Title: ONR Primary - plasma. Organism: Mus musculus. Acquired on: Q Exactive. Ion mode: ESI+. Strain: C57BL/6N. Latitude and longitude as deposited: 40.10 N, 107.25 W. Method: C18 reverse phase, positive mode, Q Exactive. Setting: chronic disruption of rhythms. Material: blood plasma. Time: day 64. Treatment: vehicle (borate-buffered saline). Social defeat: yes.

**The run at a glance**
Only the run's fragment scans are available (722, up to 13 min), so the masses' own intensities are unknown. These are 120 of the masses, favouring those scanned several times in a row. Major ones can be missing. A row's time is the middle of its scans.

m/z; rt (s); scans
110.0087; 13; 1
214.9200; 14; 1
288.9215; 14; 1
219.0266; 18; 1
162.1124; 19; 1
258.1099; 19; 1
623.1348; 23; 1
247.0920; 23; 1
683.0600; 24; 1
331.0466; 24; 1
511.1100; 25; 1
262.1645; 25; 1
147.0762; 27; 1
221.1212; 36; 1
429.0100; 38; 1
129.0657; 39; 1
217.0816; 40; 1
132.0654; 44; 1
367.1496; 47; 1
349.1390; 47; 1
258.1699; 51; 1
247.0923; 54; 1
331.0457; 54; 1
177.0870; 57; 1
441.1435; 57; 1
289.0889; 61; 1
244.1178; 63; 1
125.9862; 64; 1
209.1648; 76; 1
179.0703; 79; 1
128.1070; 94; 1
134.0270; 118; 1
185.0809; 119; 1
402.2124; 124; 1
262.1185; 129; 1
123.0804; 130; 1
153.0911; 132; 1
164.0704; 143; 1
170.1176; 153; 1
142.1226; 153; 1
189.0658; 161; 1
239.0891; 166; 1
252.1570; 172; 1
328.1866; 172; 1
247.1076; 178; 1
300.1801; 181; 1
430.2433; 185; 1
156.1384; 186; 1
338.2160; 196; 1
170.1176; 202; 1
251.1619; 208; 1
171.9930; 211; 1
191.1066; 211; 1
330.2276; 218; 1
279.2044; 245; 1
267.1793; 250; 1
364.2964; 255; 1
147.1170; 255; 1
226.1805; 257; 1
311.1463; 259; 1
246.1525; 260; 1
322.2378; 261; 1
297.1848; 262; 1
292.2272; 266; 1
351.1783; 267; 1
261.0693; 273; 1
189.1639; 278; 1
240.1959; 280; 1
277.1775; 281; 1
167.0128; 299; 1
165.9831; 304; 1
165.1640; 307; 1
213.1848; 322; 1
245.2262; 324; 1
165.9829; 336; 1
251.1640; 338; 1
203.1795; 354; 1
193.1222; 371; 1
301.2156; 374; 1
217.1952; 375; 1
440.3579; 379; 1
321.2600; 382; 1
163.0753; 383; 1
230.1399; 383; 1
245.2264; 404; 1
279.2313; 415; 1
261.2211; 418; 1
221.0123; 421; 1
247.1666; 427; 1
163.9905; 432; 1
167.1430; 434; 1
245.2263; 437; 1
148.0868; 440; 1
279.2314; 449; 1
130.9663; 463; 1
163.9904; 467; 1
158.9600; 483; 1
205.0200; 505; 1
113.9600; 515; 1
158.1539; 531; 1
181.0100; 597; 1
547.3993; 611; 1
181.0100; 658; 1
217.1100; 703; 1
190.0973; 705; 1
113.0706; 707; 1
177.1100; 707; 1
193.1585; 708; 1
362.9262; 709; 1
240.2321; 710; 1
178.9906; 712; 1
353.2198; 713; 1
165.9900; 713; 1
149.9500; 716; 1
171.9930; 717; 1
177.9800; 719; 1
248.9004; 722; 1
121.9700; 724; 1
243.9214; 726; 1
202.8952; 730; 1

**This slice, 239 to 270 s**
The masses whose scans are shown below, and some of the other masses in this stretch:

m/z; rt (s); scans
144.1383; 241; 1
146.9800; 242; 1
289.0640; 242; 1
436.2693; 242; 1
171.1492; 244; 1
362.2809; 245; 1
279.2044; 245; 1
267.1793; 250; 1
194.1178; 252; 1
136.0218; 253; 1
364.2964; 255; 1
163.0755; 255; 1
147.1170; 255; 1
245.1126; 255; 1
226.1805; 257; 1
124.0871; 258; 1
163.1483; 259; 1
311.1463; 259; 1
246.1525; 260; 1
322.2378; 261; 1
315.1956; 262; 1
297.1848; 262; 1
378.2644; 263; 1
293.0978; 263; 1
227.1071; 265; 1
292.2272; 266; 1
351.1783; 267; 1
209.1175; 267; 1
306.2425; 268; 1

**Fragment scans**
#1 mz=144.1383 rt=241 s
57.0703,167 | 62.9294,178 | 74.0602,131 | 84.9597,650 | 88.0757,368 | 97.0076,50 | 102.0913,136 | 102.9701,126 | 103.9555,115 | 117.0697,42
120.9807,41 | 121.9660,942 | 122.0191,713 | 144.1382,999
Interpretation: Ion C8H18NO+, likely [M+H]+ of C8H17NO; structure open. Much of the strong signal is not assigned to this ion.

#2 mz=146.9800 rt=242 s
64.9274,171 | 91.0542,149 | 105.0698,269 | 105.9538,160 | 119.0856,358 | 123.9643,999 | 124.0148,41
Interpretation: Reads as inorganic or metal-containing ion. A better scan would help confirm this.

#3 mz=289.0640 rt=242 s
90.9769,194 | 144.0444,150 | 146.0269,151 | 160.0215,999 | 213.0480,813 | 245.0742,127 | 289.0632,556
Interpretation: Tentative composition C14H13N2O3S+.
Fragment ions: m/z 144.0444 C9H6NO+; m/z 146.0269 C5H8NO2S+; m/z 160.0215 C9H6NS+; m/z 213.0480 C12H9N2S+ (C2H4O3 lost); m/z 245.0742 C13H13N2OS+ (CO2 lost); m/z 289.0632 C14H13N2O3S+ (precursor)

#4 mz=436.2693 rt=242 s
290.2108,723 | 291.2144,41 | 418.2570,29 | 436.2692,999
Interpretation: Ion C24H38NO6+, likely [M+H]+ of C24H37NO6; structure open.
Fragment ions: m/z 290.2108 C18H28NO2+; m/z 418.2570 C24H36NO5+ (H2O lost); m/z 436.2692 C24H38NO6+ (precursor)

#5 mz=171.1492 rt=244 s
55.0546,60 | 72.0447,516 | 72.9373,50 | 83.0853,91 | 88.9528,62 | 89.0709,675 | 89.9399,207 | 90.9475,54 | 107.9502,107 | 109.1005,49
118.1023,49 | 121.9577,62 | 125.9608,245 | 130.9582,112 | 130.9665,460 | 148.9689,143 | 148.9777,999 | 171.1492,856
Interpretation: Tentative composition C9H19N2O+. Much of the strong signal is not assigned to this ion.

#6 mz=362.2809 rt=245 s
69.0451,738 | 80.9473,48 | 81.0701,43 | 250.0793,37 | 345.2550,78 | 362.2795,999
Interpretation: Candidate ion formulas, none certain: C21H36N3O2+ 0.70. The first would be C21H35N3O2 as [M+H]+. If C21H36N3O2+: fragment formulas: 345.2550 C21H33N2O2+, 81.0701 C6H9+, 69.0451 C3H5N2+. Neutral losses: NH3 to 345.2550.

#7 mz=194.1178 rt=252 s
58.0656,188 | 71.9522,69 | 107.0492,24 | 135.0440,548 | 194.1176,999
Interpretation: Tentatively (4-carboxyphenyl)methyl-trimethylazanium, C[N+](C)(C)Cc1ccc(C(=O)O)cc1 (C11H16NO2, [M]+).
Candidates for C11H16NO2 [M]+, with the chance of each: (4-carboxyphenyl)methyl-trimethylazanium, C[N+](C)(C)Cc1ccc(C(=O)O)cc1, p=0.57; (3-carboxyphenyl)methyl-trimethylazanium, C[N+](C)(C)Cc1cccc(C(=O)O)c1, p=0.06; not listed, p=0.37
Fragment ions: m/z 58.0656 C3H8N+; m/z 107.0492 C7H7O+ (C4H9NO lost); m/z 135.0440 C8H7O2+ (C3H9N lost); m/z 194.1176 C11H16NO2+ (precursor)

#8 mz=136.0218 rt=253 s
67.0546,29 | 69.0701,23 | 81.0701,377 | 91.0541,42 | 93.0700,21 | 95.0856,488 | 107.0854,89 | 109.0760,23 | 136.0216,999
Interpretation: Unknown.

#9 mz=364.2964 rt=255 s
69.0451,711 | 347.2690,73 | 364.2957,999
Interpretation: Tentative composition C21H38N3O2+.
Candidates for C21H37N3O2 [M+H]+, with the chance of each: amino (Z,12S)-12-imidazol-1-yloctadec-9-enoate, CCCCCCC(CC=CCCCCCCCC(=O)ON)n1ccnc1, p=0.28; not listed, p=0.72
Fragment ions: m/z 69.0451 C3H5N2+; m/z 347.2690 C21H35N2O2+ (NH3 lost); m/z 364.2957 C21H38N3O2+ (precursor)

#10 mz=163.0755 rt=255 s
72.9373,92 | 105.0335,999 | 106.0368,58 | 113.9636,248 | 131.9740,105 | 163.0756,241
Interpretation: Ion formula C10H11O2+; adduct and structure open.
Fragment ions: m/z 105.0335 C7H5O+ (C3H6O lost); m/z 163.0756 C10H11O2+ (precursor)

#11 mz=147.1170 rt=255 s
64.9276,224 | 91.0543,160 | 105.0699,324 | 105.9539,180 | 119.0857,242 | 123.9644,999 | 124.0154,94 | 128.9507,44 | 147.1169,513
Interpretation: Tentative composition C11H15+. Much of the strong signal is not assigned to this ion.

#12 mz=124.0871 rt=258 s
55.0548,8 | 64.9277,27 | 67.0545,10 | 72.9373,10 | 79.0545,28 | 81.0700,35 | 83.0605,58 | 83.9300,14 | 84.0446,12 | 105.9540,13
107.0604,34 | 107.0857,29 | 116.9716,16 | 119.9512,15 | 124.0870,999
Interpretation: Ion formula C6H10N3+; adduct and structure open. A better scan would help confirm this.

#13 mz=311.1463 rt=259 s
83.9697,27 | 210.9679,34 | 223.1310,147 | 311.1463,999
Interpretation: Tentative composition C14H24NaO6+.
Fragment ions: m/z 223.1310 C11H20NaO3+ (C3H4O3 lost); m/z 311.1463 C14H24NaO6+ (precursor)

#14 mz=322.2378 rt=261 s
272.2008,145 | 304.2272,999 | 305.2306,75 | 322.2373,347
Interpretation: Ion C19H32NO3+, likely [M+H]+ of C19H31NO3; structure open.
Fragment ions: m/z 272.2008 C18H26NO+; m/z 304.2272 C19H30NO2+ (H2O lost); m/z 322.2373 C19H32NO3+ (precursor)

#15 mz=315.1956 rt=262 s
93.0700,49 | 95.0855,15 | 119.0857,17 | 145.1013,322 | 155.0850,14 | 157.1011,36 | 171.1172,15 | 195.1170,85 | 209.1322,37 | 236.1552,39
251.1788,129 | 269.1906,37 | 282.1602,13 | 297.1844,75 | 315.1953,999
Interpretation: Ion formula C20H27O3+; adduct and structure open.
Fragment ions: m/z 93.0700 C7H9+; m/z 95.0855 C7H11+; m/z 119.0857 C9H11+; m/z 145.1013 C11H13+; m/z 155.0850 C12H11+; m/z 157.1011 C12H13+; m/z 171.1172 C13H15+; m/z 195.1170 C15H15+; m/z 209.1322 C16H17+; m/z 236.1552 C18H20+•; m/z 251.1788 C19H23+ (CH2O2 + H2O lost); m/z 269.1906 C19H25O+ (CH2O2 lost); m/z 297.1844 C20H25O2+ (H2O lost); m/z 315.1953 C20H27O3+ (precursor)

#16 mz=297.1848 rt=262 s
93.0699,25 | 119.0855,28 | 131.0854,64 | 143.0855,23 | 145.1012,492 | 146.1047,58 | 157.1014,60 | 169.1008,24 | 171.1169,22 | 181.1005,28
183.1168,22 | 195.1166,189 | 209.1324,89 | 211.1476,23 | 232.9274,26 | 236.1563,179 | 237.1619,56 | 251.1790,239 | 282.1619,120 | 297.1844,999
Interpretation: Ion formula C20H25O2+; adduct and structure open. Likely class: Prenol lipids.
Fragment ions: m/z 93.0699 C7H9+; m/z 119.0855 C9H11+; m/z 131.0854 C10H11+; m/z 143.0855 C11H11+; m/z 145.1012 C11H13+; m/z 157.1014 C12H13+; m/z 169.1008 C13H13+; m/z 171.1169 C13H15+; m/z 181.1005 C14H13+; m/z 183.1168 C14H15+; m/z 195.1166 C15H15+; m/z 209.1324 C16H17+ (C4H8O2 lost); m/z 211.1476 C16H19+ (C4H6O2 lost); m/z 236.1563 C18H20+•; m/z 251.1790 C19H23+ (CH2O2 lost); m/z 282.1619 C19H22O2+•; m/z 297.1844 C20H25O2+ (precursor)

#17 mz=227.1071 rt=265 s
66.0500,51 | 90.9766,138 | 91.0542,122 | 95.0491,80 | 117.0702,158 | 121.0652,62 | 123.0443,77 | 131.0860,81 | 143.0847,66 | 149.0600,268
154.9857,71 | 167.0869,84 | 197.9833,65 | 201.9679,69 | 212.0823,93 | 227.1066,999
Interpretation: Tentative composition C15H15O2+. This spectrum alone may not be enough to confirm it.
Candidates for C15H14O2 [M+H]+, with the chance of each: Pinosylvin methyl ether, COc1cc(O)cc(C=Cc2ccccc2)c1, p=0.26; 5-(2-phenylprop-1-enyl)benzene-1,3-diol, CC(=Cc1cc(O)cc(O)c1)c1ccccc1, p=0.05; 5-(3-phenylprop-1-enyl)benzene-1,3-diol, Oc1cc(O)cc(C=CCc2ccccc2)c1, p=0.05; 5-(1-phenylprop-1-enyl)benzene-1,3-diol, CC=C(c1ccccc1)c1cc(O)cc(O)c1, p=0.03; not listed, p=0.61
Fragment ions: m/z 91.0542 C7H7+; m/z 95.0491 C6H7O+; m/z 117.0702 C9H9+; m/z 121.0652 C8H9O+; m/z 123.0443 C7H7O2+; m/z 131.0860 C10H11+ (C5H4O2 lost); m/z 143.0847 C11H11+ (C4H4O2 lost); m/z 149.0600 C9H9O2+ (C6H6 lost); m/z 212.0823 C14H12O2+•; m/z 227.1066 C15H15O2+ (precursor)

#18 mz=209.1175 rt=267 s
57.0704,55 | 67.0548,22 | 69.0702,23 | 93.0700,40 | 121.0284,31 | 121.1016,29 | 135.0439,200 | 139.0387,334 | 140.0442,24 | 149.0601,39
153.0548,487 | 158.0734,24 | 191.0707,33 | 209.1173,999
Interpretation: Ion formula C12H17O3+; adduct and structure open.
Candidates for C12H16O3 [M+H]+, with the chance of each: 1-(2,4-dihydroxyphenyl)-3-methylpentan-1-one, CCC(C)CC(=O)c1ccc(O)cc1O, p=0.21; 1-(2,4-dihydroxyphenyl)-3,3-dimethylbutan-1-one, CC(C)(C)CC(=O)c1ccc(O)cc1O, p=0.03; not listed, p=0.76
Fragment ions: m/z 57.0704 C4H9+; m/z 67.0548 C5H7+; m/z 69.0702 C5H9+; m/z 93.0700 C7H9+; m/z 121.0284 C7H5O2+ (C5H12O lost); m/z 121.1016 C9H13+ (C3H4O3 lost); m/z 135.0439 C8H7O2+ (C4H10O lost); m/z 139.0387 C7H7O3+ (C5H10 lost); m/z 149.0601 C9H9O2+ (C3H8O lost); m/z 153.0548 C8H9O3+ (C4H8 lost); m/z 209.1173 C12H17O3+ (precursor)

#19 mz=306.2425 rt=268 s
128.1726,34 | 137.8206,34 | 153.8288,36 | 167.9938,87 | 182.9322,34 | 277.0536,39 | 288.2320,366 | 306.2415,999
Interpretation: Ion formula C19H32NO2+; adduct and structure open.
Fragment ions: m/z 288.2320 C19H30NO+ (H2O lost); m/z 306.2415 C19H32NO2+ (precursor)

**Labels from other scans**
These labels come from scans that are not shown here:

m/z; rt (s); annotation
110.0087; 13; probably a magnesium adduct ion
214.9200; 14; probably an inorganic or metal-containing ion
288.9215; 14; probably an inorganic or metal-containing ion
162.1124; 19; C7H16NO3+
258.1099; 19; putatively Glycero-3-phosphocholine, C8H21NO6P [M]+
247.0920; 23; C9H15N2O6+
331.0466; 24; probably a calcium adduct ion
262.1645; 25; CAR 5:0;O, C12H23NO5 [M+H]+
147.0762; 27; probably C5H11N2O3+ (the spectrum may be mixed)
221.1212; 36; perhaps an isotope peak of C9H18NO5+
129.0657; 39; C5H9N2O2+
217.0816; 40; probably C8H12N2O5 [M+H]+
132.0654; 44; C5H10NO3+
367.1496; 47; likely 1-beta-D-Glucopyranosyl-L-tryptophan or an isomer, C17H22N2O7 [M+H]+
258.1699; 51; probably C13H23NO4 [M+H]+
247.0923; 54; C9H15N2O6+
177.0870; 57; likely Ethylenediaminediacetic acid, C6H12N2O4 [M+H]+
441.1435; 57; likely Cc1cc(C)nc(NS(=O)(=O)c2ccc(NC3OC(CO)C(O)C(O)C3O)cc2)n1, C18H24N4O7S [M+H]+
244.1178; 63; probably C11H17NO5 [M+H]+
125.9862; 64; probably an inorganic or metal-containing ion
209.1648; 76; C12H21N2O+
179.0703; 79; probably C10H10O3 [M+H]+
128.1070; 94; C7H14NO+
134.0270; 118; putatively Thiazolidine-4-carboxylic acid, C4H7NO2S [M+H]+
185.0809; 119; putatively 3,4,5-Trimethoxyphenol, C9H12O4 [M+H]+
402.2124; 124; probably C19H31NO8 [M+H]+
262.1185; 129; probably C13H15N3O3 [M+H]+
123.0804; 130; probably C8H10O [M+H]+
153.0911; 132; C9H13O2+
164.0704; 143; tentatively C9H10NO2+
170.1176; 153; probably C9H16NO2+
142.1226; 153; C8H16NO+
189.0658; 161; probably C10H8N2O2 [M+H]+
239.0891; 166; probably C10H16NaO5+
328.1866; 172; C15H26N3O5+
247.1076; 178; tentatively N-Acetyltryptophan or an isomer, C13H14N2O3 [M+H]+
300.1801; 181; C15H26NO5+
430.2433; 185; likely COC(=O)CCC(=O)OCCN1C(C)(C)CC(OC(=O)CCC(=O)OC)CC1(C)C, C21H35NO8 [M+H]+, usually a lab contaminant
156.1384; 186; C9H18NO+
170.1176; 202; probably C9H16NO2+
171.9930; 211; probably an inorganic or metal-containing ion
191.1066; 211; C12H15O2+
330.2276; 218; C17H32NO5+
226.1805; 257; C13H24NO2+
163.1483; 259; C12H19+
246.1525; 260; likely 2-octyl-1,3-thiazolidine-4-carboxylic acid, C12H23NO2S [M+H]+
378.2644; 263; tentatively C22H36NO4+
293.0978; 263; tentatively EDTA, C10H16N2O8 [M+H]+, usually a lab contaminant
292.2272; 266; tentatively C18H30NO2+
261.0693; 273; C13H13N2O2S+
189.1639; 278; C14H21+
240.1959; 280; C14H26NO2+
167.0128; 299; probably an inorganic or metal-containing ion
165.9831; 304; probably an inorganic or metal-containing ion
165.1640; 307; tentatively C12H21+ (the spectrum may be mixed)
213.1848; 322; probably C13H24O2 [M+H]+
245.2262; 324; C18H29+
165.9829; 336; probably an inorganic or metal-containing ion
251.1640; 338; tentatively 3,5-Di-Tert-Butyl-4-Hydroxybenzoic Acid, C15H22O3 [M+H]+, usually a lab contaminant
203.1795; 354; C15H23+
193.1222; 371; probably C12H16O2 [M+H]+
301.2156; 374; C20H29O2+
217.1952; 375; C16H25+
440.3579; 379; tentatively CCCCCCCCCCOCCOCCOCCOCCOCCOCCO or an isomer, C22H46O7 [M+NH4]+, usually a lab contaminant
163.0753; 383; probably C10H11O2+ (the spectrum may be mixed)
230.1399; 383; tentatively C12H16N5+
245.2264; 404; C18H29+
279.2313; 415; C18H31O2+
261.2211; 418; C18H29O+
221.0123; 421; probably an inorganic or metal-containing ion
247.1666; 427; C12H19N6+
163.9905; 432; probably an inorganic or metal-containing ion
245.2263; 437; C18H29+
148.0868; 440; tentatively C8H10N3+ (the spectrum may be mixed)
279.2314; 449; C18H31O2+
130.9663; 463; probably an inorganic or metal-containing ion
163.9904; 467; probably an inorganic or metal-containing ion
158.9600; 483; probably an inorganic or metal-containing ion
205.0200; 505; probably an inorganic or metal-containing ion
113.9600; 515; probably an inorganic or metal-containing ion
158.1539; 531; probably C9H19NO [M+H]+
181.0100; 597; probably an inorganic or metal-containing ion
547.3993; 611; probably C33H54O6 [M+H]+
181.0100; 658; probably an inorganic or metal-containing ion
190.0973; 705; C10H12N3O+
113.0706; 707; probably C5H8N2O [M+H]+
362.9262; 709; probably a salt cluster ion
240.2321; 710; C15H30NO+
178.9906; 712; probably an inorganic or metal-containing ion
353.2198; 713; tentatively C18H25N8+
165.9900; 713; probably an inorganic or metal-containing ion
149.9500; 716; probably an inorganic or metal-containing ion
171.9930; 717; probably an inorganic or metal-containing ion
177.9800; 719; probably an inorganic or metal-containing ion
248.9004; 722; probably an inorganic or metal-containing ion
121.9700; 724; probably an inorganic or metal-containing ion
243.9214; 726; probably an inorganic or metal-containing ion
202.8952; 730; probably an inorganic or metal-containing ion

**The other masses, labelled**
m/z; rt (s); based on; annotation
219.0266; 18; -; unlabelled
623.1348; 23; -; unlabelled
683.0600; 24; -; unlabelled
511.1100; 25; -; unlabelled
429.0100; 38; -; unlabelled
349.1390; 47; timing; probably [M+H-H2O]+ of the molecule that gives 367.1496 (likely 1-beta-D-Glucopyranosyl-L-tryptophan or an isomer)
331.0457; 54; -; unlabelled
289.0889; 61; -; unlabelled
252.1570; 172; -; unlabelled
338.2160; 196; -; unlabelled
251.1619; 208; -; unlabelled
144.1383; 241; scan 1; probably C8H17NO [M+H]+ (the spectrum may be mixed)
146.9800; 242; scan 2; probably an inorganic or metal-containing ion
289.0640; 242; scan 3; tentatively C14H13N2O3S+
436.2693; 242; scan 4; probably C24H37NO6 [M+H]+
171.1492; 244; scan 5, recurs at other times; tentatively C9H19N2O+ (the spectrum may be mixed) (perhaps background, or a peak's tail)
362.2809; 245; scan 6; unlabelled
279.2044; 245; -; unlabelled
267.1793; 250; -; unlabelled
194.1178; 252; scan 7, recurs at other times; tentatively (4-carboxyphenyl)methyl-trimethylazanium, C11H16NO2 [M]+, usually a lab contaminant (perhaps background, or a peak's tail)
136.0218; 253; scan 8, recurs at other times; unlabelled (perhaps background, or a peak's tail)
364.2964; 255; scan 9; tentatively C21H38N3O2+
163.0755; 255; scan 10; C10H11O2+
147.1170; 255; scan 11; tentatively C11H15+ (the spectrum may be mixed)
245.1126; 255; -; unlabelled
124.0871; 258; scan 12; probably C6H10N3+
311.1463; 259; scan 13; tentatively C14H24NaO6+
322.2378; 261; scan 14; probably C19H31NO3 [M+H]+
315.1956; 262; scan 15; C20H27O3+
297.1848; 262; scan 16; C20H25O2+
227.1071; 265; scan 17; tentatively C15H15O2+
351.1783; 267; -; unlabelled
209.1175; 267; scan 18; C12H17O3+
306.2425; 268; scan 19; C19H32NO2+
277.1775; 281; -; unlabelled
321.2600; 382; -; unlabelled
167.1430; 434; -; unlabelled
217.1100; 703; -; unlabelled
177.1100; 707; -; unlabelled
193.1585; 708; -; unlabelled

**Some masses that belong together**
- At 47 s, 2 masses probably come from one molecule, likely 1-beta-D-Glucopyranosyl-L-tryptophan or an isomer (C17H22N2O7): 367.1496 [M+H]+ and 349.1390 [M+H-H2O]+.